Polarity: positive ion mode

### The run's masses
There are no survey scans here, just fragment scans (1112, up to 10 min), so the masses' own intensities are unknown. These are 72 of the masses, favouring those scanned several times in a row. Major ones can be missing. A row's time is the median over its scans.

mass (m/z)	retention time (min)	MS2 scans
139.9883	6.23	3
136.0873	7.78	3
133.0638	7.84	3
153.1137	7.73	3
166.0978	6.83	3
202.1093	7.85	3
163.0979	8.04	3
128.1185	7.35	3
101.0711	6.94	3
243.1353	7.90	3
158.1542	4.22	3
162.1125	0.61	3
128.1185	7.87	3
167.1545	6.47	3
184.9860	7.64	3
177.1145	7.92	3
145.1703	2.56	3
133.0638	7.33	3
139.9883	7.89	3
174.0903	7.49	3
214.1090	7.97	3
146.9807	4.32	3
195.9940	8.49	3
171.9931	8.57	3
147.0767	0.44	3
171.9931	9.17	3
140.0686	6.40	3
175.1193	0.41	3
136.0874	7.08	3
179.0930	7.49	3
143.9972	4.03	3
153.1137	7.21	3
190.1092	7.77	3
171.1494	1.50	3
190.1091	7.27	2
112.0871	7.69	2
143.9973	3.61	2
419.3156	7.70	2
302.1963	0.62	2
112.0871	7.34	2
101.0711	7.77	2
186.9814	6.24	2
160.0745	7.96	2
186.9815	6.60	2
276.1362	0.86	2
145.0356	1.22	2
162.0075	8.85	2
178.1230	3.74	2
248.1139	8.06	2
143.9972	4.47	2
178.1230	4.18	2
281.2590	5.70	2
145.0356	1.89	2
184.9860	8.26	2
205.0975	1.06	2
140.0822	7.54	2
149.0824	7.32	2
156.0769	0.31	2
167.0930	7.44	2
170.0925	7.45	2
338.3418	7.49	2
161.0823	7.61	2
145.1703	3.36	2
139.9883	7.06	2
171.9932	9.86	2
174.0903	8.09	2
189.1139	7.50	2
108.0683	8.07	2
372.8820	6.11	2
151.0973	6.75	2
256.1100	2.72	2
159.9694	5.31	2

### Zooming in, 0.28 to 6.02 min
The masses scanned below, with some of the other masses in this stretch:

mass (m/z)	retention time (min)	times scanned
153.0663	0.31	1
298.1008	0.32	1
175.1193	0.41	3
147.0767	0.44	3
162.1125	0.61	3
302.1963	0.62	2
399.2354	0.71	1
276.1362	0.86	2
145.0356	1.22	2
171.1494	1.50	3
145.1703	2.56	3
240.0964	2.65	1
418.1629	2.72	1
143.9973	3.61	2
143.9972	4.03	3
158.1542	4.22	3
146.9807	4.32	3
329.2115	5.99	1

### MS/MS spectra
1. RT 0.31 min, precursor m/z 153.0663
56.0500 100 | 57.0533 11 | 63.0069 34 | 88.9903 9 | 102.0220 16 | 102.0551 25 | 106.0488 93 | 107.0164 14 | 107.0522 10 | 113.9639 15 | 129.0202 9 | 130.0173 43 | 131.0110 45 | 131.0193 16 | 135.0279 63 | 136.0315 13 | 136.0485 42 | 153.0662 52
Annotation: C7H9N2O2+; most likely C7H8N2O2 as [M+H]+. No structure assigned.

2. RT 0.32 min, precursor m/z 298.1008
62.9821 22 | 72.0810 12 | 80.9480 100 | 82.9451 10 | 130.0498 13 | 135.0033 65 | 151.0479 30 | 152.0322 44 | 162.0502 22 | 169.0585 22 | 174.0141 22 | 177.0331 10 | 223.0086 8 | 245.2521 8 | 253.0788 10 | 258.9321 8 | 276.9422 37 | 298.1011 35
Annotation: Ion formula C10H17N3NaO6+; adduct and structure open. Another ion of the same compound would help confirm this. (p = 0.98).
Peak formulas, by exact mass: 72.0810 = C4H10N+ | 130.0498 = C5H8NO3+ | 135.0033 = C2H3N2O5+ | 151.0479 = C5H8N2NaO2+ | 152.0322 = C5H7NNaO3+ | 162.0502 = C4H8N3O4+ | 169.0585 = C5H10N2NaO3+ | 174.0141 = C4H4N3O5+ | 298.1011 = precursor

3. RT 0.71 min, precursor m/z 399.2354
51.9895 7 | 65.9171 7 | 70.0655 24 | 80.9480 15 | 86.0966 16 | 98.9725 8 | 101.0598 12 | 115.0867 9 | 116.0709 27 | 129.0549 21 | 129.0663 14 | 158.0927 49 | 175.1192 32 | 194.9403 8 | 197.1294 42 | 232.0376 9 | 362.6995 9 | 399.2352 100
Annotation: [M+H]+ of C17H30N6O5; probably Pyroglutamylisoleucylarginine, CCC(C)C(NC(=O)C1CCC(=O)N1)C(=O)NC(CCCN=C(N)N)C(=O)O or a near isomer. (p = 0.71).
Peak formulas, by exact mass: 70.0655 = C4H8N+ | 86.0966 = C5H12N+ | 101.0598 = C5H9O2+ | 115.0867 = C5H11N2O+ | 116.0709 = C5H10NO2+ | 129.0549 = C6H9O3+ | 129.0663 = C5H9N2O2+ | 158.0927 = C6H12N3O2+ | 175.1192 = C6H15N4O2+ | 197.1294 = C10H17N2O2+ | 399.2352 = precursor
Chance of each structure for C17H30N6O5 [M+H]+: Pyroglutamylisoleucylarginine, CCC(C)C(NC(=O)C1CCC(=O)N1)C(=O)NC(CCCN=C(N)N)C(=O)O 13% | CC(C)CC(NC(=O)C1CCC(=O)N1)C(=O)NC(CCCN=C(N)N)C(=O)O 8% | other 79%

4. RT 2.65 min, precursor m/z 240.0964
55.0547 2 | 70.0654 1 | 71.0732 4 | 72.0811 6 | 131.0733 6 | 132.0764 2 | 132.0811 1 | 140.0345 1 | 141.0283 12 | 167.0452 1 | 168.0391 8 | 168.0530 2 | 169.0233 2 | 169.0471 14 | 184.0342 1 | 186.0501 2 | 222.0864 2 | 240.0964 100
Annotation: Ion formula C13H17ClNO+; adduct and structure open. What was isolated is the M+2 isotope of that ion.

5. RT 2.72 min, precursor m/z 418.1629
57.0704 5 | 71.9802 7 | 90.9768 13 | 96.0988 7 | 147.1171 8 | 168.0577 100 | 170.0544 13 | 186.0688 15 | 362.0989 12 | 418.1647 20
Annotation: [M+H]+ of C19H28ClNO7; probably CC(NC(C)(C)C)C(OC1OC(C(=O)O)C(O)C(O)C1O)c1cccc(Cl)c1 or a near isomer. (p = 0.72).
Peak formulas, by exact mass: 57.0704 = C4H9+ | 147.1171 = C11H15+ | 168.0577 = C9H11ClN+ | 186.0688 = C9H13ClNO+ | 418.1647 = precursor

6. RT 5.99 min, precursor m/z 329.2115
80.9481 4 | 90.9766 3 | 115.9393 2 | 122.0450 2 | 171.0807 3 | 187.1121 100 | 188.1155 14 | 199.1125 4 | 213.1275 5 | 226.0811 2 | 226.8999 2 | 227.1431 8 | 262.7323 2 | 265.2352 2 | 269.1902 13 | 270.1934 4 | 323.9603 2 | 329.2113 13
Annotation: C21H29O3+; most likely C21H28O3 as [M+H]+. No structure assigned. This scan alone may not settle the call. (p = 0.89).
Peak formulas, by exact mass: 187.1121 = C13H15O+ | 199.1125 = C14H15O+ | 213.1275 = C15H17O+ | 227.1431 = C16H19O+ | 269.1902 = C19H25O+ loss of C2H4O2 | 329.2113 = precursor
Chance of each structure for C21H28O3 [M+H]+: methyl 7-oxodehydroabietate, COC(=O)C1(C)CCCC2(C)c3ccc(C(C)C)cc3C(=O)CC12 44% | COC(=O)C1(C)CCCC2(C)c3cc(O)c(C(C)C)cc3C=CC12 9% | C=C(C)c1cc(O)cc2c1CCC1C(C)(C(=O)OC)CCCC21C 8% | other 39%

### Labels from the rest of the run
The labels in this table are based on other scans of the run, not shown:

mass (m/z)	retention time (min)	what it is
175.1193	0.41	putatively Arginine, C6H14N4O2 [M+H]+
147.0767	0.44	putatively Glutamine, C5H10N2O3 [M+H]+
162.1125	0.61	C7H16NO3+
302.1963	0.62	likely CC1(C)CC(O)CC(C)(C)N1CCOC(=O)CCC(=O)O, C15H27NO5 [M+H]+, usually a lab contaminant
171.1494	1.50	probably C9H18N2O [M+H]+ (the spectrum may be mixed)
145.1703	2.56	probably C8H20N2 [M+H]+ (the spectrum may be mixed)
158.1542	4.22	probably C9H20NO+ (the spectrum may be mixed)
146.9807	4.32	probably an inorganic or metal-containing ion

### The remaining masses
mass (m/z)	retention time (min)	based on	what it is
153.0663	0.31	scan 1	probably C7H8N2O2 [M+H]+
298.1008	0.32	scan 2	probably C10H17N3NaO6+
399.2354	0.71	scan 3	likely Pyroglutamylisoleucylarginine or an isomer, C17H30N6O5 [M+H]+
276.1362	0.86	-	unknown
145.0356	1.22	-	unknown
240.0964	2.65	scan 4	perhaps an isotope peak of C13H17ClNO+
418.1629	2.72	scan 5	likely CC(NC(C)(C)C)C(OC1OC(C(=O)O)C(O)C(O)C1O)c1cccc(Cl)c1 or an isomer, C19H28ClNO7 [M+H]+
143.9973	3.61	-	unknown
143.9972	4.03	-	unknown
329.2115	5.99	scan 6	probably C21H28O3 [M+H]+